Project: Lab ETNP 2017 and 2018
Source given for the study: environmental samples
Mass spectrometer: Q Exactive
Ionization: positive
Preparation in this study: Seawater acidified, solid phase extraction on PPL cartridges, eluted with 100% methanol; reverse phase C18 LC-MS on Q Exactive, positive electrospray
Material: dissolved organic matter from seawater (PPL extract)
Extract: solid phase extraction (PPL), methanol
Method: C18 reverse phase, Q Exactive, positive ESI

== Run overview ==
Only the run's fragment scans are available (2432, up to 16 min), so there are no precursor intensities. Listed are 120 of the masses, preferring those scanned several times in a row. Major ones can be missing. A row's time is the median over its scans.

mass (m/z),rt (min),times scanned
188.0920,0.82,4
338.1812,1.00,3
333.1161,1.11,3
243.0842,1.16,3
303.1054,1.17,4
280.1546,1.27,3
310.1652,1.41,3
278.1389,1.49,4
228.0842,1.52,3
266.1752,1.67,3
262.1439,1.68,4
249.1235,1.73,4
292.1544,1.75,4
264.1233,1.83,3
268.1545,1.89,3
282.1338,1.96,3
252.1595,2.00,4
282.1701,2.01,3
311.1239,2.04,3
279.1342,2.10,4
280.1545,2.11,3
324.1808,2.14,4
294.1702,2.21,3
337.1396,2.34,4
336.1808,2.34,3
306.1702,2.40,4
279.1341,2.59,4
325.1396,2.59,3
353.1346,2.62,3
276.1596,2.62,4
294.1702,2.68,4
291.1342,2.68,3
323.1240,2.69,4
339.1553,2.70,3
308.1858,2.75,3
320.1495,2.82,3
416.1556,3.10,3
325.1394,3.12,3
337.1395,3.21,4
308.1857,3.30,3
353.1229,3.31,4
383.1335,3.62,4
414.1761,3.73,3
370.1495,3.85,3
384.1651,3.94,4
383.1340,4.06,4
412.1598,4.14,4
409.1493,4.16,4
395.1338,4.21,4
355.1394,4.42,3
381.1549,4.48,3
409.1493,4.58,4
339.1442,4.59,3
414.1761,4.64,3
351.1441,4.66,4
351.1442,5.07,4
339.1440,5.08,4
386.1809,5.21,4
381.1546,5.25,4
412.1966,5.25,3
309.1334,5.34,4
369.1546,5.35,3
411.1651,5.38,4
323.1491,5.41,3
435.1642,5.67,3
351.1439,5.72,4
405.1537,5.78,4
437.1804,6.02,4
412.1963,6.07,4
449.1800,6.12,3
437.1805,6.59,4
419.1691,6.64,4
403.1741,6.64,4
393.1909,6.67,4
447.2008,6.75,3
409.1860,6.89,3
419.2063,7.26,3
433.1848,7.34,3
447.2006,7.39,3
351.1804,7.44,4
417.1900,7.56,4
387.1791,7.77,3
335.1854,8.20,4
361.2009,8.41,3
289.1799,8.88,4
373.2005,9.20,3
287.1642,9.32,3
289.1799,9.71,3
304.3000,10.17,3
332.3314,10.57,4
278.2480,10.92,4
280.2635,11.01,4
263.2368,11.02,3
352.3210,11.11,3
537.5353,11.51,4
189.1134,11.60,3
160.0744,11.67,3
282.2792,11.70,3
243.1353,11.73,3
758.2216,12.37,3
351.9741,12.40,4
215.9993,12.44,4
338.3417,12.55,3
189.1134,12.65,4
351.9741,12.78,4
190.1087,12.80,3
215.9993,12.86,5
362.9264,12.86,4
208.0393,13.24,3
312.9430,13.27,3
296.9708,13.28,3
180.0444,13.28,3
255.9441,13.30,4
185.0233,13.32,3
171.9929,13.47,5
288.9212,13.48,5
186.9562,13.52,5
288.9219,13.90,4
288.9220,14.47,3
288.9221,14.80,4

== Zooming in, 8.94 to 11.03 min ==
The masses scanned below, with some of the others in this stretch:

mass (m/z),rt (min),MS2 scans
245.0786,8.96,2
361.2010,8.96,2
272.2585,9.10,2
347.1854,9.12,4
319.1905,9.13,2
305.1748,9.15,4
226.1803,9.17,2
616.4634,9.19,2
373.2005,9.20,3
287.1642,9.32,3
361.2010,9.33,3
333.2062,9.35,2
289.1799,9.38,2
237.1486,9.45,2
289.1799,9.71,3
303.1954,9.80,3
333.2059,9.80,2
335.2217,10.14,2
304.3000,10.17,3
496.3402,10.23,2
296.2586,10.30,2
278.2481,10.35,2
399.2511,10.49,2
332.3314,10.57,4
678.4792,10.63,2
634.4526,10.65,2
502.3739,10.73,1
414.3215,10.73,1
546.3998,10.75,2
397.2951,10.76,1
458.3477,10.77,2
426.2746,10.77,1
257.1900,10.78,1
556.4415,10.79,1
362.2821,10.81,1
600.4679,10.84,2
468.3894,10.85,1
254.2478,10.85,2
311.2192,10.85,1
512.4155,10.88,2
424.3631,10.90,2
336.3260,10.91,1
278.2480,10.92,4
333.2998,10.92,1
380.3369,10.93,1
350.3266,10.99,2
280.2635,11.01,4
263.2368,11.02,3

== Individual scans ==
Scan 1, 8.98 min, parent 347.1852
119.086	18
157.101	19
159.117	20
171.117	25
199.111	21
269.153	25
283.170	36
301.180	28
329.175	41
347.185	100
Ion formula C20H27O5+; adduct and structure open.
Peak assignments: 119.086 C9H11+; 157.101 C12H13+; 159.117 C12H15+; 171.117 C13H15+; 199.111 C14H15O+; 269.153 C18H21O2+; 283.170 C19H23O2+; 301.180 C19H25O3+; 329.175 C20H25O4+; 347.185 C20H27O5+ precursor

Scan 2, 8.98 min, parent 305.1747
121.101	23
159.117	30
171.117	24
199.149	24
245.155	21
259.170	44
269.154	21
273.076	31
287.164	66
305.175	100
Ion formula C18H25O4+; adduct and structure open.
Chance of each structure for C18H24O4 [M+H]+: C=C1CCC(C2CC(=O)OC2=O)C(=O)CCC2C1CC2(C)C (0.27); CC1C2OC3(C)CC4(C=CC(=O)C(C)(CCC(=O)O)C24)CC13 (0.07); CC1=CC(=O)C(C)(CCC(=O)O)C2C3CC4CC12CC4(C)O3 (0.05); something else (0.61)
Peak assignments: 121.101 C9H13+; 159.117 C12H15+; 171.117 C13H15+; 199.149 C15H19+; 245.155 C16H21O2+; 259.170 C17H23O2+; 269.154 C18H21O2+; 287.164 C18H23O3+; 305.175 C18H25O4+ precursor

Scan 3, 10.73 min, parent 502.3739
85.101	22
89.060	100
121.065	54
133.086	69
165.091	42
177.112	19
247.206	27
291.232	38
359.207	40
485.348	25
Likely formula C27H48O7 ([M+NH4]+, ion C27H52NO7+). Likely class: Benzene and substituted derivatives.
Chance of each structure for C27H48O7 [M+NH4]+: CCCCCCC(C)(C)c1ccc(OCCOCCOCCOCCOCCOCCO)cc1 (0.21); CCCCCCCCCc1ccc(OCCOCCOCCOCCOCCOCCO)cc1 (0.14); something else (0.65)
Peak assignments: 85.101 C6H13+; 121.065 C8H9O+; 165.091 C10H13O2+; 247.206 C17H27O+; 359.207 C18H31O7+; 485.348 C27H49O7+

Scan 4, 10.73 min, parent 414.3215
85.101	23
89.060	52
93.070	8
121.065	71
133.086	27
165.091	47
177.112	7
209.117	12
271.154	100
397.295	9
Likely formula C23H40O5 ([M+NH4]+, ion C23H44NO5+).
Peak assignments: 85.101 C6H13+; 93.070 C7H9+; 121.065 C8H9O+; 165.091 C10H13O2+; 209.117 C12H17O3+; 271.154 C14H23O5+; 397.295 C23H41O5+

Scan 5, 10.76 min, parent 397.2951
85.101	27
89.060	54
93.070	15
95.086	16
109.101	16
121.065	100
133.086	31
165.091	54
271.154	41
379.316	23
Appears at about the same time as scan 4, and the two masses fit one molecule, C23H40O5, as [M+NH4]+ there and [M+H]+ here. The ion is then C23H41O5+.
Chance of each structure for C23H40O5 [M+H]+: CCCCCCC(C)(C)c1ccc(OCCOCCOCCOCCO)cc1 (0.25); nonoxynol 4, CCCCCCCCCc1ccc(OCCOCCOCCOCCO)cc1 (0.19); something else (0.56)
Peak assignments: 85.101 C6H13+; 93.070 C7H9+; 95.086 C7H11+; 109.101 C8H13+; 121.065 C8H9O+; 165.091 C10H13O2+; 271.154 C14H23O5+

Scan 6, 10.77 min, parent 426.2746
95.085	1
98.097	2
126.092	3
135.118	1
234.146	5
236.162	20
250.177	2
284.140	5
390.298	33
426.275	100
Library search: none. Formula: undetermined. Mass differences fit HCl to 390.298. Fragments with one fitting formula: 126.092 C7H12NO+, 98.097 C6H12N+.

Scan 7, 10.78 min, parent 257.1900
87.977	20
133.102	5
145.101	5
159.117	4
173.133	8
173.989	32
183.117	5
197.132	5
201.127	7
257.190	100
Ion formula C18H25O+; adduct and structure open.
Peak assignments: 133.102 C10H13+; 145.101 C11H13+; 159.117 C12H15+; 173.133 C13H17+; 183.117 C14H15+; 197.132 C15H17+; 201.127 C14H17O+; 257.190 C18H25O+ precursor

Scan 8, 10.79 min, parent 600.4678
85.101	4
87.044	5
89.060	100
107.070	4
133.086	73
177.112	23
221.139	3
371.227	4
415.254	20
[M+NH4]+ of C30H62O10; probably Polidocanol, CCCCCCCCCCCCOCCOCCOCCOCCOCCOCCOCCOCCOCCO or a near isomer. Likely class: Organooxygen compounds.
Peak assignments: 85.101 C6H13+; 87.044 C4H7O2+; 89.060 C4H9O2+; 133.086 C6H13O3+; 177.112 C8H17O4+; 415.254 C18H39O10+

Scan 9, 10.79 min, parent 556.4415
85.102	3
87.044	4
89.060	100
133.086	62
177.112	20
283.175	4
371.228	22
[M+NH4]+ of C28H58O9; probably Octaethylene glycol monododecyl ether, CCCCCCCCCCCCOCCOCCOCCOCCOCCOCCOCCOCCO or a near isomer.
Peak assignments: 89.060 C4H9O2+; 133.086 C6H13O3+; 177.112 C8H17O4+; 371.228 C16H35O9+

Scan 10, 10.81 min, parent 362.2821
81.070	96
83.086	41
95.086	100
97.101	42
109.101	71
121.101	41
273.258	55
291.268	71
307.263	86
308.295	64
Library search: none. Formula: undetermined. Fragments with one fitting formula: 121.101 C9H13+, 109.101 C8H13+, 97.101 C7H13+, 95.086 C7H11+, 83.086 C6H11+, 81.070 C6H9+.

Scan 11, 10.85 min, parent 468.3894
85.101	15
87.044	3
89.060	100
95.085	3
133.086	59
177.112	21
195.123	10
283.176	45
Likely formula C24H50O7 ([M+NH4]+, ion C24H54NO7+).
Chance of each structure for C24H50O7 [M+NH4]+: Hexaethylene glycol monododecyl ether, CCCCCCCCCCCCOCCOCCOCCOCCOCCOCCO (0.38); CCCCCCCCCCC(C)OCCOCCOCCOCCOCCOCCO (in silico) (0.05); something else (0.57)
Peak assignments: 85.101 C6H13+; 195.123 C8H19O5+; 283.176 C12H27O7+

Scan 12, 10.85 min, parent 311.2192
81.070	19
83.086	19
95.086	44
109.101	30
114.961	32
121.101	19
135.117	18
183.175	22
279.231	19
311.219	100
Likely formula C16H32O4 ([M+Na]+, ion C16H32NaO4+).
Peak assignments: 81.070 C6H9+; 83.086 C6H11+; 95.086 C7H11+; 109.101 C8H13+; 121.101 C9H13+; 135.117 C10H15+; 183.175 C12H23O+; 311.219 C16H32NaO4+ precursor

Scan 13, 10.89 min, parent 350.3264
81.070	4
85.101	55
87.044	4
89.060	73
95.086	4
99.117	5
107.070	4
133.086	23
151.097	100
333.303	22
Tentatively 2-[2-(2-tridecoxyethoxy)ethoxy]ethanol, CCCCCCCCCCCCCOCCOCCOCCO or a related isomer (C19H40O4, [M+NH4]+). Likely class: Organooxygen compounds.
Peak assignments: 81.070 C6H9+; 85.101 C6H13+; 95.086 C7H11+; 99.117 C7H15+; 151.097 C6H15O4+

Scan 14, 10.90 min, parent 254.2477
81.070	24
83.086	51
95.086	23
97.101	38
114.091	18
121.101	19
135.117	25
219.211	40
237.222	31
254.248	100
Likely formula C16H31NO ([M+H]+, ion C16H32NO+). Likely class: Fatty Acyls.
Peak assignments: 81.070 C6H9+; 83.086 C6H11+; 95.086 C7H11+; 97.101 C7H13+; 114.091 C6H12NO+; 121.101 C9H13+; 135.117 C10H15+; 219.211 C16H27+; 237.222 C16H29O+; 254.248 C16H32NO+ precursor

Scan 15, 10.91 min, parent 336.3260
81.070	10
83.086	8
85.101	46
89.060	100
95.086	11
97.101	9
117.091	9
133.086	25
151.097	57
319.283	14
Ion formula probably C22H42NO+. This scan alone may not settle the call. Much of the strong signal is not assigned to this ion.

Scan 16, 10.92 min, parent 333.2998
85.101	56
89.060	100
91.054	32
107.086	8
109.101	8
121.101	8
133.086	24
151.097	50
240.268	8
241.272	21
Comes out with scan 13, and together they fit one molecule, C19H40O4, as [M+NH4]+ there and [M+H]+ here. Tentatively 2-[2-(2-tridecoxyethoxy)ethoxy]ethanol, CCCCCCCCCCCCCOCCOCCOCCO or a related isomer (C19H40O4, [M+H]+). Likely class: Organooxygen compounds.
Peak assignments: 85.101 C6H13+; 91.054 C7H7+; 107.086 C8H11+; 109.101 C8H13+; 121.101 C9H13+; 151.097 C6H15O4+

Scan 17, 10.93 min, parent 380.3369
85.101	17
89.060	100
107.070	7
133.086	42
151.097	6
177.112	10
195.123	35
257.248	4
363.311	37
[M+NH4]+ of C20H42O5; probably 3,6,9,12-Tetraoxatetracosan-1-ol, CCCCCCCCCCCCOCCOCCOCCOCCO or a near isomer. Likely class: Organooxygen compounds.
Peak assignments: 85.101 C6H13+; 107.070 C4H11O3+; 151.097 C6H15O4+; 195.123 C8H19O5+; 363.311 C20H43O5+

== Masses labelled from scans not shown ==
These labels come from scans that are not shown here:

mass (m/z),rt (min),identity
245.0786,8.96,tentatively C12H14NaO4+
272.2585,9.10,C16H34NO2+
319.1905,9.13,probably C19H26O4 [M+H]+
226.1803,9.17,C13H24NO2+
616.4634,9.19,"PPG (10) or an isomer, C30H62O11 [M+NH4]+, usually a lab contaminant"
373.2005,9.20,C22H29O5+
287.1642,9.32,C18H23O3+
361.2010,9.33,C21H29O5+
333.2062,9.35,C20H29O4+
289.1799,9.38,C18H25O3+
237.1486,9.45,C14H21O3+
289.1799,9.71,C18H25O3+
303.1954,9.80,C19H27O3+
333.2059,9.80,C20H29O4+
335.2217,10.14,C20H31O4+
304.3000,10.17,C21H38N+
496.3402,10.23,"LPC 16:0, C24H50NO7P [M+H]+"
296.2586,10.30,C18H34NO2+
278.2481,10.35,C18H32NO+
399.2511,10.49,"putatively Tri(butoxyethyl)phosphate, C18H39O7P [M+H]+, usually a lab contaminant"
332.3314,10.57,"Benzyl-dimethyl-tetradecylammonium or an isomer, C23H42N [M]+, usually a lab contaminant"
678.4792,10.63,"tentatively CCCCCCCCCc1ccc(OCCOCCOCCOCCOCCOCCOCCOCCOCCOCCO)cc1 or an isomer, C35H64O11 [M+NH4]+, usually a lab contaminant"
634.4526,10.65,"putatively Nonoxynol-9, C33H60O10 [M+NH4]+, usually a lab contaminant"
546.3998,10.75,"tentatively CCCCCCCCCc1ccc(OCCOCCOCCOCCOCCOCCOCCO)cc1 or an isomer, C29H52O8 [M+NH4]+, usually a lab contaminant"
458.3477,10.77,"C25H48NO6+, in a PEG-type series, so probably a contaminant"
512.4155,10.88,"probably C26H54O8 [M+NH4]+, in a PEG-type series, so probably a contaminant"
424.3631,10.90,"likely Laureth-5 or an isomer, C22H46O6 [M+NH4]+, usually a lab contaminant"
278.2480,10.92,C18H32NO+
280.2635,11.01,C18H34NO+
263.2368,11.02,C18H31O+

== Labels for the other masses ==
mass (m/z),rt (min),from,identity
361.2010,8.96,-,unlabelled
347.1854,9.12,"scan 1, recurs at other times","C20H27O5+ (perhaps background, or a peak's tail)"
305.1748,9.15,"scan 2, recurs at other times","C18H25O4+ (perhaps background, or a peak's tail)"
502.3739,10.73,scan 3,"probably C27H48O7 [M+NH4]+, in a PEG-type series, so probably a contaminant"
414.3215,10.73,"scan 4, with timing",probably [M+NH4]+ of the molecule that gives 397.2951 (C23H40O5)
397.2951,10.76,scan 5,probably C23H40O5 [M+H]+
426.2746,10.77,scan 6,unlabelled
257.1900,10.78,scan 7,C18H25O+
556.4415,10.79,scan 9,"likely Octaethylene glycol monododecyl ether or an isomer, C28H58O9 [M+NH4]+, usually a lab contaminant"
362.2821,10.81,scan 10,unlabelled
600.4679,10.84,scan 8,"likely Polidocanol or an isomer, C30H62O10 [M+NH4]+, usually a lab contaminant"
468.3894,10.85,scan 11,"probably C24H50O7 [M+NH4]+, in a PEG-type series, so probably a contaminant"
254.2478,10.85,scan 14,probably C16H31NO [M+H]+
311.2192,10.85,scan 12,probably C16H32O4 [M+Na]+
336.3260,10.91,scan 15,tentatively C22H42NO+ (the spectrum may be mixed)
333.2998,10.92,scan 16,"tentatively 2-[2-(2-tridecoxyethoxy)ethoxy]ethanol or an isomer, C19H40O4 [M+H]+, usually a lab contaminant"
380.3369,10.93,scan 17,"likely 3,6,9,12-Tetraoxatetracosan-1-ol or an isomer, C20H42O5 [M+NH4]+, usually a lab contaminant"
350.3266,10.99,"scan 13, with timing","probably [M+NH4]+ of the molecule that gives 333.2998 (tentatively 2-[2-(2-tridecoxyethoxy)ethoxy]ethanol or an isomer), usually a lab contaminant"

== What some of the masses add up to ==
- At 10.76 min, 2 masses probably come from one molecule, C23H40O5: 397.2951 [M+H]+ and 414.3215 [M+NH4]+.
- At 10.92 min, 2 masses probably come from one molecule, tentatively 2-[2-(2-tridecoxyethoxy)ethoxy]ethanol or an isomer (C19H40O4), usually a lab contaminant: 333.2998 [M+H]+ and 350.3266 [M+NH4]+.